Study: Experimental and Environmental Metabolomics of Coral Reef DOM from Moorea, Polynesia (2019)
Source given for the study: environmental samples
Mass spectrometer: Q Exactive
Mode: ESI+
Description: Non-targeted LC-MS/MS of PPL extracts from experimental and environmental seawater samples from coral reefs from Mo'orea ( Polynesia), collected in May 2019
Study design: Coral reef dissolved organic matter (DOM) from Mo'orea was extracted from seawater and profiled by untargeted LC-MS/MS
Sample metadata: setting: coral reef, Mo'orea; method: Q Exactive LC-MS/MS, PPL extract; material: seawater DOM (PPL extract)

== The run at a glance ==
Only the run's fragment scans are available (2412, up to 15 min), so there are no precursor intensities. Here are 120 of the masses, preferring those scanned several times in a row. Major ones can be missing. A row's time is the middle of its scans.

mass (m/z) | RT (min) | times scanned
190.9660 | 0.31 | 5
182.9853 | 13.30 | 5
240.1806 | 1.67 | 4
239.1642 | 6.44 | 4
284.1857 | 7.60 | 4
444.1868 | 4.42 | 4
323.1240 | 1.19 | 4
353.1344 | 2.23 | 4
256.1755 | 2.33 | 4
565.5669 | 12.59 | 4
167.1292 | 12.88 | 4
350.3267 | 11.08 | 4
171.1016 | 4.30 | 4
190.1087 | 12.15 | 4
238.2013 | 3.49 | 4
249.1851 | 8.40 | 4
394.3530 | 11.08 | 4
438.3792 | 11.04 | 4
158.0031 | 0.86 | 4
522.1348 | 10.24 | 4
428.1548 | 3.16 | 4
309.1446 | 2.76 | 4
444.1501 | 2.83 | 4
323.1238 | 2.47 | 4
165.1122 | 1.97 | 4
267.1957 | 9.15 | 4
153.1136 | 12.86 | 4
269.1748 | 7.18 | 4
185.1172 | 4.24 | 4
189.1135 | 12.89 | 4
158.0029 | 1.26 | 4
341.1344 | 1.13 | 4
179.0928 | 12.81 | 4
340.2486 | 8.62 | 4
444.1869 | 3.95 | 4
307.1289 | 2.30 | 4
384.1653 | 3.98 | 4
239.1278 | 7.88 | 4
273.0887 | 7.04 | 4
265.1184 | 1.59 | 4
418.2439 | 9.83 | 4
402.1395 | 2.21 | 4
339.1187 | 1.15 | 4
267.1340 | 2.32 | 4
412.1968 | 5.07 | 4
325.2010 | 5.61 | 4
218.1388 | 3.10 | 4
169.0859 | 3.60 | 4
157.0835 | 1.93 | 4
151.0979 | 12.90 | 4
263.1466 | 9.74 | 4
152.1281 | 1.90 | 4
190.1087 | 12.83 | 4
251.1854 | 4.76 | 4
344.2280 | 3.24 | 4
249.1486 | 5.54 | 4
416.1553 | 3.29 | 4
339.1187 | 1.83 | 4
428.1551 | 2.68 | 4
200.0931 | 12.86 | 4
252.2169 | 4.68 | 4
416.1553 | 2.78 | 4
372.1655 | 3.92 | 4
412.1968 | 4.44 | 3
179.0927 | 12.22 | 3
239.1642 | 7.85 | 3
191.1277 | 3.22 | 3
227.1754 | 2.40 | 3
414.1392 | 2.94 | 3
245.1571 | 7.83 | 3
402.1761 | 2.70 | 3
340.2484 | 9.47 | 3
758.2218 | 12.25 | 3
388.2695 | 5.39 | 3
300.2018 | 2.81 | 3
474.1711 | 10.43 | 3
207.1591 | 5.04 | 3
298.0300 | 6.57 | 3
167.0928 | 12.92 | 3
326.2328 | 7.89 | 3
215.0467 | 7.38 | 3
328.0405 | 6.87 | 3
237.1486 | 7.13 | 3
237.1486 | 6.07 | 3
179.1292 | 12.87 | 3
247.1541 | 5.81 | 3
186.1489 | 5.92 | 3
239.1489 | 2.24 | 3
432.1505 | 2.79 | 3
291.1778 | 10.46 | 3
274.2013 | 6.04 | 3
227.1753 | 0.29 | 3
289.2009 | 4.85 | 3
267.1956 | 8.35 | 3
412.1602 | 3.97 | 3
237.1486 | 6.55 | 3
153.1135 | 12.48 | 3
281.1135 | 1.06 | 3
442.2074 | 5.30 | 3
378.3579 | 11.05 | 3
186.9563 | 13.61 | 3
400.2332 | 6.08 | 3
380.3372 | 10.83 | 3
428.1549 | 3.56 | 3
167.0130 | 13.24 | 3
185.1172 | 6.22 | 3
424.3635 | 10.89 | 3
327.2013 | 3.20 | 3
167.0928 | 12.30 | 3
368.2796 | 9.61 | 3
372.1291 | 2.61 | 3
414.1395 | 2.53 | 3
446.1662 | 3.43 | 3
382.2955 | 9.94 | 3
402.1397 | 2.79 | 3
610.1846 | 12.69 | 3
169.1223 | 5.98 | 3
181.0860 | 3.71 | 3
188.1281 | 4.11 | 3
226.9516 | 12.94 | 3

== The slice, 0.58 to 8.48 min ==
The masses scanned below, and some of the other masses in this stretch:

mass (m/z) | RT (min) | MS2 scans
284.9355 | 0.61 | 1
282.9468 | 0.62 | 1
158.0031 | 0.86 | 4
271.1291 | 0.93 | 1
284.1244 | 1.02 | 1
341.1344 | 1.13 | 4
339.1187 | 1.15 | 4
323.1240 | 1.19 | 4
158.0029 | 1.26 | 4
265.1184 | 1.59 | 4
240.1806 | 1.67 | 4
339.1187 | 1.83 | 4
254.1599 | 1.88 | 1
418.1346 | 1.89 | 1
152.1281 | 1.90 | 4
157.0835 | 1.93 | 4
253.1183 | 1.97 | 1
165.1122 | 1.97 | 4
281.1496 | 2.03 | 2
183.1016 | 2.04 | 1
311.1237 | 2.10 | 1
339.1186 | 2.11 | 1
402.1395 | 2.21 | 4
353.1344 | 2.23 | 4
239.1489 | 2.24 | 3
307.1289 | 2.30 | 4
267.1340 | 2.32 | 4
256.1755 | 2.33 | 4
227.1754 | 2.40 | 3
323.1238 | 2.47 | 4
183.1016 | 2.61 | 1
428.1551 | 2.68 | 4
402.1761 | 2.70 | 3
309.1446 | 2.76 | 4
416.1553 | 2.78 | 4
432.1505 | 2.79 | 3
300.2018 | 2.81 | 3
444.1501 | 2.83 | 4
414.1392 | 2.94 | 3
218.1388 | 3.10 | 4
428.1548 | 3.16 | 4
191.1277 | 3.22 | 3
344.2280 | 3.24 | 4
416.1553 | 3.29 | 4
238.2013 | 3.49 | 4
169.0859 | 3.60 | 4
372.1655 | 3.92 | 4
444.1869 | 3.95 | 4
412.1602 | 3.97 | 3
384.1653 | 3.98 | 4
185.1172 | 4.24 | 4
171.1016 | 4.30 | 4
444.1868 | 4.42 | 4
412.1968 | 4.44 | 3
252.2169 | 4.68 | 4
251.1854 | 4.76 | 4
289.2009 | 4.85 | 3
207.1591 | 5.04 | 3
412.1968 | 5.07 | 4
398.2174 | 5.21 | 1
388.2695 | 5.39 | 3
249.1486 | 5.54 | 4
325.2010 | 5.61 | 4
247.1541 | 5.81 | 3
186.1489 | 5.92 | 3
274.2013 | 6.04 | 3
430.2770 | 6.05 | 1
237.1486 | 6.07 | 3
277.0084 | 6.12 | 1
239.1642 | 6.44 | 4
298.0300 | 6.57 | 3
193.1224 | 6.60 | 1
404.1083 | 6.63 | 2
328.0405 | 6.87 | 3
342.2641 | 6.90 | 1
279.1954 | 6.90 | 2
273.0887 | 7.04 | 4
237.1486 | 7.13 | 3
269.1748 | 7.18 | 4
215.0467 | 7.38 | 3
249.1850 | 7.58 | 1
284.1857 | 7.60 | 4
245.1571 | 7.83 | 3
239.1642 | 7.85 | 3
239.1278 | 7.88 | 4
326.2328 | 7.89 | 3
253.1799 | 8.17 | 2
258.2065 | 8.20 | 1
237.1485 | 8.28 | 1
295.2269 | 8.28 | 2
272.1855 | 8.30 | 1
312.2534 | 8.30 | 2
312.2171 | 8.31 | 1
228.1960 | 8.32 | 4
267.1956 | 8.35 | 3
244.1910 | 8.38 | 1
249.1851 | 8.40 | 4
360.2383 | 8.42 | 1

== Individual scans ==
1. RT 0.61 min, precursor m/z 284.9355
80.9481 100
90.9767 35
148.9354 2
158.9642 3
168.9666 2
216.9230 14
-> Likely inorganic or metal-containing ion. Confidence 0.80.

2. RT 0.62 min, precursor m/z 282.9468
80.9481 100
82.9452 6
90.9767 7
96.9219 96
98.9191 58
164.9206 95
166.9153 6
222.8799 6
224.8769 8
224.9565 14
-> Likely inorganic or metal-containing ion. Confidence 0.80.

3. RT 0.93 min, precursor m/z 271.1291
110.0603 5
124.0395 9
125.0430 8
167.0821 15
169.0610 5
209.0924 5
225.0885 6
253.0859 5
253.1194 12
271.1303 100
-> C12H19N2O5+; most likely C12H18N2O5 as [M+H]+. No structure assigned. This scan alone may not settle the call. Confidence 0.72.
Peak assignments:
  271.1303 = C12H19N2O5+ (precursor)
  209.0924 = C10H13N2O3+ (C2H6O2 lost)
  169.0610 = C7H9N2O3+ (C5H10O2 lost)
  167.0821 = C8H11N2O2+ (C4H8O3 lost)
  124.0395 = C6H6NO2+ (C6H13NO3 lost)
  110.0603 = C6H8NO+ (C6H11NO4 lost)

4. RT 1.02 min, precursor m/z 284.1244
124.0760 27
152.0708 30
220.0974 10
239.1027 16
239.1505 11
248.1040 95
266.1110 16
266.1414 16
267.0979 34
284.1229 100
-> C12H18N3O5+; most likely C12H17N3O5 as [M+H]+. No structure assigned. Confidence 0.79.
Peak assignments:
  284.1229 = C12H18N3O5+ (precursor)
  267.0979 = C12H15N2O5+ (NH3 lost)
  248.1040 = C12H14N3O3+ (2 H2O lost)
  239.1027 = C11H15N2O4+ (CH3NO lost)
  152.0708 = C8H10NO2+ (C4H8N2O3 lost)
  124.0760 = C7H10NO+ (C5H8N2O4 lost)

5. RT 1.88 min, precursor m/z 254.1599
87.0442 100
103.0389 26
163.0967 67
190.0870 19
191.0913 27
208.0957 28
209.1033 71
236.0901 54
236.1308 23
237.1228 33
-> C10H24NO6+; most likely C10H20O6 as [M+NH4]+. No structure assigned.

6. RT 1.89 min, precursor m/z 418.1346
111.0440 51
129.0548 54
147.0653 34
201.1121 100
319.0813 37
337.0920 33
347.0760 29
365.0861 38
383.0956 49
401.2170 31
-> C17H24NO11+; most likely C17H20O11 as [M+NH4]+. No structure assigned. Confidence 0.88.
Peak assignments:
  365.0861 = C17H17O9+ (2 H2O + NH3 lost)
  347.0760 = C17H15O8+
  337.0920 = C16H17O8+
  319.0813 = C16H15O7+
  201.1121 = C10H17O4+
  147.0653 = C6H11O4+
  129.0548 = C6H9O3+
  111.0440 = C6H7O2+

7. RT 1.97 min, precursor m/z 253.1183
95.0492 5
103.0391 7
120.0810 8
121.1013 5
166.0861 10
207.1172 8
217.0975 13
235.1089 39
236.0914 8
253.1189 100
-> C12H17N2O4+; most likely C12H16N2O4 as [M+H]+. No structure assigned. Confidence 0.84.
Peak assignments:
  253.1189 = C12H17N2O4+ (precursor)
  236.0914 = C12H14NO4+ (NH3 lost)
  217.0975 = C12H13N2O2+ (2 H2O lost)
  166.0861 = C9H12NO2+ (C3H5NO2 lost)
  121.1013 = C9H13+ (C3H4N2O4 lost)
  120.0810 = C8H10N+ (C4H7NO4 lost)
  103.0391 = C4H7O3+ (C8H10N2O lost)
  95.0492 = C6H7O+ (C6H10N2O3 lost)

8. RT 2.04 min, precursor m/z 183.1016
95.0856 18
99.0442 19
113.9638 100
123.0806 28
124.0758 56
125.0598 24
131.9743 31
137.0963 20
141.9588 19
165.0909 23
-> C10H15O3+; most likely C10H14O3 as [M+H]+. No structure assigned.

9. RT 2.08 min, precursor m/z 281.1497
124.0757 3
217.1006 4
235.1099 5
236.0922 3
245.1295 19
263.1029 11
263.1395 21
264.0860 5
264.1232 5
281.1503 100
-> Best ion formula, uncertain: C14H21N2O4+. Confidence 0.54.
Peak assignments:
  281.1503 = C14H21N2O4+ (precursor)
  264.1232 = C14H18NO4+ (NH3 lost)
  263.1395 = C14H19N2O3+ (H2O lost)
  245.1295 = C14H17N2O2+ (2 H2O lost)
  236.0922 = C12H14NO4+ (C2H7N lost)
  124.0757 = C7H10NO+ (C7H11NO3 lost)

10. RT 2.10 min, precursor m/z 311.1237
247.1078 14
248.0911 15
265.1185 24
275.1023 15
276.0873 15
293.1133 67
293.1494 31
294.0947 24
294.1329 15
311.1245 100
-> C14H19N2O6+; most likely C14H18N2O6 as [M+H]+. No structure assigned. Confidence 0.84.
Peak assignments:
  311.1245 = C14H19N2O6+ (precursor)
  293.1133 = C14H17N2O5+ (H2O lost)
  276.0873 = C14H14NO5+ (H2O + NH3 lost)
  275.1023 = C14H15N2O4+ (2 H2O lost)
  265.1185 = C13H17N2O4+ (CH2O2 lost)
  248.0911 = C13H14NO4+ (CH5NO2 lost)
  247.1078 = C13H15N2O3+ (CH2O2 + H2O lost)

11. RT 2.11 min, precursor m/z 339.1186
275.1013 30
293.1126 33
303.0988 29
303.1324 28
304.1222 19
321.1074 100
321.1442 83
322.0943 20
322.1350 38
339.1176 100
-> C15H19N2O7+; most likely C15H18N2O7 as [M+H]+. No structure assigned. Confidence 0.85.
Peak assignments:
  339.1176 = C15H19N2O7+ (precursor)
  321.1074 = C15H17N2O6+ (H2O lost)
  293.1126 = C14H17N2O5+ (CH2O2 lost)

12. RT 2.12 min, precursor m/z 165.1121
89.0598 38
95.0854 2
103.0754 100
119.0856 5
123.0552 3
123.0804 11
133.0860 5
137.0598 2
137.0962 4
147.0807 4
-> [M+H]+ of C7H16O4; a weak lead is Triethylene glycol monomethyl ether, COCCOCCOCCO or something close to it. Confidence 0.51.
Peak assignments:
  133.0860 = C6H13O3+ (CH4O lost)
  103.0754 = C5H11O2+ (C2H6O2 lost)
  89.0598 = C4H9O2+ (C3H8O2 lost)
Possible structures for C7H16O4 [M+H]+ (probability):
  Triethylene glycol monomethyl ether, COCCOCCOCCO 0.10
  something else 0.90

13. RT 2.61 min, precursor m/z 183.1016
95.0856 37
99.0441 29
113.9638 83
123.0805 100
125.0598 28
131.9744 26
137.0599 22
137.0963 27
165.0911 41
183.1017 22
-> C10H15O3+; most likely C10H14O3 as [M+H]+. No structure assigned. Confidence 0.81.
Peak assignments:
  183.1017 = C10H15O3+ (precursor)
  165.0911 = C10H13O2+ (H2O lost)
  137.0963 = C9H13O+ (CH2O2 lost)
  137.0599 = C8H9O2+ (C2H6O lost)
  125.0598 = C7H9O2+ (C3H6O lost)
  123.0805 = C8H11O+ (C2H4O2 lost)
  99.0441 = C5H7O2+ (C5H8O lost)
  95.0856 = C7H11+ (C3H4O3 lost)

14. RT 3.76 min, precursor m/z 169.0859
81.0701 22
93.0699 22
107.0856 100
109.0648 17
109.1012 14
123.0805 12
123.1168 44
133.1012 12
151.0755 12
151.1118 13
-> C9H13O3+; most likely C9H12O3 as [M+H]+. No structure assigned. Confidence 0.79.
Peak assignments:
  151.0755 = C9H11O2+ (H2O lost)
  123.0805 = C8H11O+ (CH2O2 lost)
  109.0648 = C7H9O+ (C2H4O2 lost)
  107.0856 = C8H11+ (CH2O3 lost)
  93.0699 = C7H9+ (C2H4O3 lost)
  81.0701 = C6H9+ (C3H4O3 lost)

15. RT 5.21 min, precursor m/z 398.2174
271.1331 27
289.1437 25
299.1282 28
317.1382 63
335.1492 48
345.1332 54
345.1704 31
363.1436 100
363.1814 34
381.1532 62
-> C20H32NO7+; most likely C20H28O7 as [M+NH4]+. No structure assigned. Confidence 0.95.
Peak assignments:
  363.1814 = C20H27O6+ (H2O + NH3 lost)
  345.1704 = C20H25O5+ (2 H2O + NH3 lost)
  335.1492 = C18H23O6+
  317.1382 = C18H21O5+
  299.1282 = C18H19O4+
  289.1437 = C17H21O4+
  271.1331 = C17H19O3+

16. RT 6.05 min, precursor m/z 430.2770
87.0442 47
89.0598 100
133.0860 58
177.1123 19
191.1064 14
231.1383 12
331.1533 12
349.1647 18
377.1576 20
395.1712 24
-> Small ions: 133.0860 C6H13O3+, 89.0598 C4H9O2+, 87.0442 C4H7O2+. Commonly read as 133.0860 (polyethylene glycol unit), 89.0598 (polyethylene glycol unit), though other structures fit. No confident formula. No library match.

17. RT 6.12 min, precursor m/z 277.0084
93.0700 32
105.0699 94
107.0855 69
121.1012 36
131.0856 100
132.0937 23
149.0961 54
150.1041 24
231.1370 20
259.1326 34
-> No confident formula. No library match.

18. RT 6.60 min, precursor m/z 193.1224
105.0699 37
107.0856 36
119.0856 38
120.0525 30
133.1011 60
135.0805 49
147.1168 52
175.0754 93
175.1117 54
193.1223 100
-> The ion is C12H17O2+. Confidence 1.00.
Peak assignments:
  193.1223 = C12H17O2+ (precursor)
  175.1117 = C12H15O+ (H2O lost)
  147.1168 = C11H15+ (CH2O2 lost)
  135.0805 = C9H11O+ (C3H6O lost)
  133.1011 = C10H13+ (C2H4O2 lost)
  119.0856 = C9H11+ (C3H6O2 lost)
  107.0856 = C8H11+ (C4H6O2 lost)
  105.0699 = C8H9+ (C4H8O2 lost)

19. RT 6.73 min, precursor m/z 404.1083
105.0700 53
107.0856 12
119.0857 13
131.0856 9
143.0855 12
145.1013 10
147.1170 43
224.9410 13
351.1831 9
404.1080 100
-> Small ions: 147.1170 C11H15+, 145.1013 C11H13+, 143.0855 C11H11+, 131.0856 C10H11+, 119.0857 C9H11+, 107.0856 C8H11+, 105.0700 C8H9+. Tentative formulas, best first: C21H23ClNO3S+ 0.19; C20H23NO4PS+ 0.14. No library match.

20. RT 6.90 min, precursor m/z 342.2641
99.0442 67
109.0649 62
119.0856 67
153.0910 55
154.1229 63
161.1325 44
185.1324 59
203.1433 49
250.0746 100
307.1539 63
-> Best ion formula, uncertain: C19H36NO4+. This ion alone may not settle the call. Confidence 0.86.
Peak assignments:
  185.1324 = C14H17+
  161.1325 = C12H17+
  154.1229 = C9H16NO+ (C10H20O3 lost)
  153.0910 = C9H13O2+ (C10H23NO2 lost)
  119.0856 = C9H11+
  109.0649 = C7H9O+
  99.0442 = C5H7O2+

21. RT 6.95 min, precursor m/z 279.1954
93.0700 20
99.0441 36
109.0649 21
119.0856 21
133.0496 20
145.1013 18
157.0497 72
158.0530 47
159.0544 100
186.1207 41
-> The ion is C17H27O3+. This ion alone may not settle the call. Much of the strong signal is not assigned to this ion.

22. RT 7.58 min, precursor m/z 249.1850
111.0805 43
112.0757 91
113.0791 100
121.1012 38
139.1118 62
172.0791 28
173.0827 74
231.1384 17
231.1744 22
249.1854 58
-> Best ion formula, uncertain: C16H25O2+.

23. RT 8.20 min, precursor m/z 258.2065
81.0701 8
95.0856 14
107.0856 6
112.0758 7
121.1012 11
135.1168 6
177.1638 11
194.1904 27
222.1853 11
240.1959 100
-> C14H28NO3+; most likely C14H27NO3 as [M+H]+. No structure assigned. Confidence 1.00. Class: Fatty Acyls.
Peak assignments:
  240.1959 = C14H26NO2+ (H2O lost)
  222.1853 = C14H24NO+ (2 H2O lost)
  194.1904 = C13H24N+ (CH2O2 + H2O lost)
  177.1638 = C13H21+
  135.1168 = C10H15+
  121.1012 = C9H13+
  112.0758 = C6H10NO+ (C8H18O2 lost)
  107.0856 = C8H11+
  95.0856 = C7H11+ (C7H17NO3 lost)
  81.0701 = C6H9+ (C8H19NO3 lost)
Possible structures for C14H27NO3 [M+H]+ (probability):
  14-amino-14-oxotetradecanoic acid, NC(=O)CCCCCCCCCCCCC(=O)O (in silico) 0.12
  14-amino-7-oxotetradecanoic acid, NCCCCCCCC(=O)CCCCCC(=O)O 0.06
  something else 0.82

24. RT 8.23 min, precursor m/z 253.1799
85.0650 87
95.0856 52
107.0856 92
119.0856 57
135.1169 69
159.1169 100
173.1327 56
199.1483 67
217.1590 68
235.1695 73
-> C15H25O3+; most likely C15H24O3 as [M+H]+. No structure assigned. Confidence 0.82.
Peak assignments:
  235.1695 = C15H23O2+ (H2O lost)
  217.1590 = C15H21O+ (2 H2O lost)
  199.1483 = C15H19+ (3 H2O lost)
  173.1327 = C13H17+
  159.1169 = C12H15+
  135.1169 = C10H15+ (C5H10O3 lost)
  119.0856 = C9H11+ (C6H14O3 lost)
  107.0856 = C8H11+ (C7H14O3 lost)
  95.0856 = C7H11+ (C8H14O3 lost)
  85.0650 = C5H9O+ (C10H16O2 lost)

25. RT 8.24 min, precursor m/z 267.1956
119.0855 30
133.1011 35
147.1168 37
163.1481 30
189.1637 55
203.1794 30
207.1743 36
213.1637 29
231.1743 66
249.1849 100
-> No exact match. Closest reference: 12,15-dihydroxy-7-methyl-8-oxabicyclo[11.3.0]hexadeca-2,10-dien-9-one, CC1CCCC=CC2CC(O)CC2C(O)C=CC(=O)O1 ([M+H-H2O]+ 263.1642), shifted by +4.0313 (+H4). Ion formula C16H27O3+. The link is tentative.
Peak assignments:
  249.1849 = C16H25O2+ (H2O lost)
  231.1743 = C16H23O+ (2 H2O lost)
  213.1637 = C16H21+ (3 H2O lost)
  207.1743 = C14H23O+ (C2H4O2 lost)
  203.1794 = C15H23+ (CH2O2 + H2O lost)
  189.1637 = C14H21+ (C2H6O3 lost)
  163.1481 = C12H19+ (C4H8O3 lost)
  147.1168 = C11H15+ (C5H12O3 lost)
  133.1011 = C10H13+ (C6H14O3 lost)
  119.0855 = C9H11+ (C7H16O3 lost)

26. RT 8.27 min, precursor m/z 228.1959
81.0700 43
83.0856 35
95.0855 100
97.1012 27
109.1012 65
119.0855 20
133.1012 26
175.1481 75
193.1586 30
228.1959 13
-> The ion is C13H26NO2+. Confidence 1.00. Class: Fatty Acyls.
Peak assignments:
  228.1959 = C13H26NO2+ (precursor)
  193.1586 = C13H21O+ (H2O + NH3 lost)
  175.1481 = C13H19+ (2 H2O + NH3 lost)
  133.1012 = C10H13+
  119.0855 = C9H11+
  109.1012 = C8H13+ (C5H13NO2 lost)
  97.1012 = C7H13+ (C6H13NO2 lost)
  95.0855 = C7H11+ (C6H15NO2 lost)
  83.0856 = C6H11+ (C7H15NO2 lost)
  81.0700 = C6H9+ (C7H17NO2 lost)

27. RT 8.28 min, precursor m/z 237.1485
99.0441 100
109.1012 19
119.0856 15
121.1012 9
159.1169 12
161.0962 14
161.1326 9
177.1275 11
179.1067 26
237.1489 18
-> The ion is C14H21O3+. Confidence 1.00.
Peak assignments:
  237.1489 = C14H21O3+ (precursor)
  179.1067 = C11H15O2+ (C3H6O lost)
  177.1275 = C12H17O+ (C2H4O2 lost)
  161.1326 = C12H17+ (C2H4O3 lost)
  161.0962 = C11H13O+ (C3H8O2 lost)
  159.1169 = C12H15+ (C2H6O3 lost)
  121.1012 = C9H13+ (C5H8O3 lost)
  119.0856 = C9H11+ (C5H10O3 lost)
  109.1012 = C8H13+ (C6H8O3 lost)
  99.0441 = C5H7O2+ (C9H14O lost)

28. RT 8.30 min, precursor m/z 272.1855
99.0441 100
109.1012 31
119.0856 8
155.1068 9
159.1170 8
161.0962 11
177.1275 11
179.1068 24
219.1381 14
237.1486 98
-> The ion is C14H26NO4+. Confidence 1.00.
Peak assignments:
  237.1486 = C14H21O3+ (H2O + NH3 lost)
  219.1381 = C14H19O2+ (2 H2O + NH3 lost)
  179.1068 = C11H15O2+
  177.1275 = C12H17O+
  161.0962 = C11H13O+
  159.1170 = C12H15+
  155.1068 = C9H15O2+ (C5H11NO2 lost)
  119.0856 = C9H11+
  109.1012 = C8H13+ (C6H13NO4 lost)
  99.0441 = C5H7O2+ (C9H19NO2 lost)

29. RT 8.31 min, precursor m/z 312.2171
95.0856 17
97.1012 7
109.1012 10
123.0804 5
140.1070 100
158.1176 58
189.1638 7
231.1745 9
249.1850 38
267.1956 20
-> C17H30NO4+; most likely C17H29NO4 as [M+H]+. No structure assigned. Confidence 0.80.
Peak assignments:
  267.1956 = C16H27O3+ (CH3NO lost)
  249.1850 = C16H25O2+ (CH5NO2 lost)
  231.1745 = C16H23O+
  189.1638 = C14H21+ (C3H9NO4 lost)
  158.1176 = C8H16NO2+ (C9H14O2 lost)
  140.1070 = C8H14NO+ (C9H16O3 lost)
  123.0804 = C8H11O+ (C9H19NO3 lost)
  109.1012 = C8H13+
  97.1012 = C7H13+
  95.0856 = C7H11+

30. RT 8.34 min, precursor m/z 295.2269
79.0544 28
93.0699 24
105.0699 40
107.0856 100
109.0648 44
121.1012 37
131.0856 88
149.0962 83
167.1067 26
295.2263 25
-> The ion is C18H31O3+. Confidence 1.00.
Peak assignments:
  295.2263 = C18H31O3+ (precursor)
  167.1067 = C10H15O2+ (C8H16O lost)
  149.0962 = C10H13O+ (C8H18O2 lost)
  131.0856 = C10H11+
  121.1012 = C9H13+ (C9H18O3 lost)
  109.0648 = C7H9O+ (C11H22O2 lost)
  107.0856 = C8H11+ (C10H20O3 lost)
  105.0699 = C8H9+ (C10H22O3 lost)
  93.0699 = C7H9+
  79.0544 = C6H7+

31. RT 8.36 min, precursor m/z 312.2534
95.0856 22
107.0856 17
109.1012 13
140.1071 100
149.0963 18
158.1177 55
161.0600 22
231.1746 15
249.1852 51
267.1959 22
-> The ion is C18H34NO3+. Confidence 1.00.
Peak assignments:
  267.1959 = C16H27O3+ (C2H7N lost)
  249.1852 = C16H25O2+
  231.1746 = C16H23O+
  158.1177 = C8H16NO2+ (C10H18O lost)
  149.0963 = C10H13O+
  140.1071 = C8H14NO+ (C10H20O2 lost)
  109.1012 = C8H13+
  107.0856 = C8H11+
  95.0856 = C7H11+

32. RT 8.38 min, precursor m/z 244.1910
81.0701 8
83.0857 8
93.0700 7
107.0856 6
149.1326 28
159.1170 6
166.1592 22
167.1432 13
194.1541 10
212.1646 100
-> C13H26NO3+; most likely C13H25NO3 as [M+H]+. No structure assigned. Confidence 1.00. Class: Fatty Acyls.
Peak assignments:
  212.1646 = C12H22NO2+ (CH4O lost)
  194.1541 = C12H20NO+
  167.1432 = C11H19O+ (C2H7NO2 lost)
  166.1592 = C11H20N+ (C2H6O3 lost)
  159.1170 = C12H15+
  149.1326 = C11H17+
  107.0856 = C8H11+
  93.0700 = C7H9+
  83.0857 = C6H11+ (C7H15NO3 lost)
  81.0701 = C6H9+ (C7H17NO3 lost)

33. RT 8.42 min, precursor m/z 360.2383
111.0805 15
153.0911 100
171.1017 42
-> Best ion formula, uncertain: C18H34NO6+. Confidence 0.86.
Peak assignments:
  171.1017 = C9H15O3+ (C9H19NO3 lost)
  153.0911 = C9H13O2+
  111.0805 = C7H11O+

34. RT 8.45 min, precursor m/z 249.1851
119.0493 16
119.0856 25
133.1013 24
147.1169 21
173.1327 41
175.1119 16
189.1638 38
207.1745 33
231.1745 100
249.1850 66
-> The ion is C16H25O2+. Confidence 1.00. Class: Prenol lipids.
Peak assignments:
  249.1850 = C16H25O2+ (precursor)
  231.1745 = C16H23O+ (H2O lost)
  207.1745 = C14H23O+ (C2H2O lost)
  189.1638 = C14H21+ (C2H4O2 lost)
  175.1119 = C12H15O+ (C4H10O lost)
  173.1327 = C13H17+ (C3H8O2 lost)
  147.1169 = C11H15+ (C5H10O2 lost)
  133.1013 = C10H13+ (C6H12O2 lost)
  119.0856 = C9H11+ (C7H14O2 lost)
  119.0493 = C8H7O+ (C8H18O lost)

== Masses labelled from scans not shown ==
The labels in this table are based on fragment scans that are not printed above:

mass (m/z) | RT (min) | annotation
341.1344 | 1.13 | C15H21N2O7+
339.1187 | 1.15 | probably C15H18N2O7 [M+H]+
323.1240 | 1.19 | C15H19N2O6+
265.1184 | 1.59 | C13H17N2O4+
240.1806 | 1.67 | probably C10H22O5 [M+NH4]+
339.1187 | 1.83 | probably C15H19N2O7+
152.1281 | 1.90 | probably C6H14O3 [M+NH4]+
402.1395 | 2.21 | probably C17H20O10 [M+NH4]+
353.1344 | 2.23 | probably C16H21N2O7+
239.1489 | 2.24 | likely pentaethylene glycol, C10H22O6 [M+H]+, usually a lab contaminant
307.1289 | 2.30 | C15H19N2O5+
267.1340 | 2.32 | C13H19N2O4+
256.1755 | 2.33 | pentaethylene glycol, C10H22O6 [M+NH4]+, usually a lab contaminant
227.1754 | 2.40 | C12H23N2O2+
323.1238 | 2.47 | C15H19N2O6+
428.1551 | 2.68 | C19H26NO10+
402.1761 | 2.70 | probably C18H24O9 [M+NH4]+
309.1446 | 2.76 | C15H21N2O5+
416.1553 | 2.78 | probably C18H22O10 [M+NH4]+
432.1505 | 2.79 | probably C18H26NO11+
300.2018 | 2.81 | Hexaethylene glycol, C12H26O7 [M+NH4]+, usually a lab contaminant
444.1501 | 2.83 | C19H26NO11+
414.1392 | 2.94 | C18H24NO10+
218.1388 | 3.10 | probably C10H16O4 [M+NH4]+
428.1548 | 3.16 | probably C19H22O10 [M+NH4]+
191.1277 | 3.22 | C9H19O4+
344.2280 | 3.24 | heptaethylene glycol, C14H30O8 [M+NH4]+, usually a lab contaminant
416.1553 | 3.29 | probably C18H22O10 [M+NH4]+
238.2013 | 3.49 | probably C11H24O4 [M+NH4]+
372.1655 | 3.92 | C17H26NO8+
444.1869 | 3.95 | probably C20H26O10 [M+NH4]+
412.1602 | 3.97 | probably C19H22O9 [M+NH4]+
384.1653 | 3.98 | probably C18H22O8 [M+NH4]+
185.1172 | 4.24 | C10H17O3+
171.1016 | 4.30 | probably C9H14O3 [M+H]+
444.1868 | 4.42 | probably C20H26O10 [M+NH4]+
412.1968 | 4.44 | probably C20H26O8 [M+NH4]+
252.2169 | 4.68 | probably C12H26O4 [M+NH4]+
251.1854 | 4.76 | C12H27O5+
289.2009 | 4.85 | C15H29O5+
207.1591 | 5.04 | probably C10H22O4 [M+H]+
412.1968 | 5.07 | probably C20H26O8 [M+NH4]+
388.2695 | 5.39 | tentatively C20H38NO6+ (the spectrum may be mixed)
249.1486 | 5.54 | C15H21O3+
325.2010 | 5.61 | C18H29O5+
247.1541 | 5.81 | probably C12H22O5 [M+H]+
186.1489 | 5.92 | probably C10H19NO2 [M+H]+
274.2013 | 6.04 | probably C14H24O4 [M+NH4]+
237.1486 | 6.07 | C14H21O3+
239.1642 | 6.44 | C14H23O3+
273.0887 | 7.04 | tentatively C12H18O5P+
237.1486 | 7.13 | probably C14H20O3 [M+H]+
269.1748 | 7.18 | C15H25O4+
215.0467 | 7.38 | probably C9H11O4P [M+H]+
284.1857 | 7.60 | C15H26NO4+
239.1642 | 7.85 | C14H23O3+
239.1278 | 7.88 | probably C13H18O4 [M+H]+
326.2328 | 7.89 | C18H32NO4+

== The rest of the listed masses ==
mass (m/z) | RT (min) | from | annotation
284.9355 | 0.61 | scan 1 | probably an inorganic or metal-containing ion
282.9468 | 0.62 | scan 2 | probably an inorganic or metal-containing ion
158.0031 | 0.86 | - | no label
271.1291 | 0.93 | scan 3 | probably C12H18N2O5 [M+H]+
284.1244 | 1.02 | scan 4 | probably C12H17N3O5 [M+H]+
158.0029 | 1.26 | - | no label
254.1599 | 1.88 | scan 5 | probably C10H20O6 [M+NH4]+
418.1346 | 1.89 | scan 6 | probably C17H20O11 [M+NH4]+
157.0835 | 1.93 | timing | probably [M+Na]+ of the molecule that gives 152.1281 (C6H14O3)
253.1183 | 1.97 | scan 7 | probably C12H16N2O4 [M+H]+
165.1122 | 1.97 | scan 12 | tentatively Triethylene glycol monomethyl ether or an isomer, C7H16O4 [M+H]+, usually a lab contaminant
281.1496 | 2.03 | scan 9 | tentatively C14H21N2O4+
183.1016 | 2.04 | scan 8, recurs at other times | probably C10H14O3 [M+H]+ (perhaps background, or a peak's tail)
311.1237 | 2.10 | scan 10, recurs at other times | probably C14H18N2O6 [M+H]+ (perhaps background, or a peak's tail)
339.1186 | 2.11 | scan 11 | probably C15H18N2O7 [M+H]+
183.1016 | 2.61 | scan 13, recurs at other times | probably C10H14O3 [M+H]+ (perhaps background, or a peak's tail)
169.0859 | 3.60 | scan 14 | probably C9H12O3 [M+H]+
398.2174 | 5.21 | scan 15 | probably C20H28O7 [M+NH4]+
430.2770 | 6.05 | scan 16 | no label
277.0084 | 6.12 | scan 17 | no label
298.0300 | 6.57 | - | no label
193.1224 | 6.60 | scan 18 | C12H17O2+
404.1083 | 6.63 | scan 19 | no label
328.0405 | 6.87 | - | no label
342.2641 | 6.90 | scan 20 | tentatively C19H36NO4+
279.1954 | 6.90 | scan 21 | probably C17H27O3+ (the spectrum may be mixed)
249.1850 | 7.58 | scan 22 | tentatively C16H25O2+
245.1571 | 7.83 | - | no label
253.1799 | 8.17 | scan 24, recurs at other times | probably C15H24O3 [M+H]+ (perhaps background, or a peak's tail)
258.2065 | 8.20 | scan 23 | probably C14H27NO3 [M+H]+
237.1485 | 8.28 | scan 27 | C14H21O3+
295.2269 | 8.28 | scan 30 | C18H31O3+
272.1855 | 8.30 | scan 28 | C14H26NO4+
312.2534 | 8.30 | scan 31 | C18H34NO3+
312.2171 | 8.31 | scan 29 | probably C17H29NO4 [M+H]+
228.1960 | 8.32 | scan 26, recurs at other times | C13H26NO2+ (perhaps background, or a peak's tail)
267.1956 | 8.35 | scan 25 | C16H27O3+
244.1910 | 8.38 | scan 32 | probably C13H25NO3 [M+H]+
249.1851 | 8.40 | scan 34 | C16H25O2+
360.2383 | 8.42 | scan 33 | tentatively C18H34NO6+

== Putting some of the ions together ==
- At 1.90 min, 2 masses probably come from one molecule, C6H14O3: 152.1281 [M+NH4]+ and 157.0835 [M+Na]+.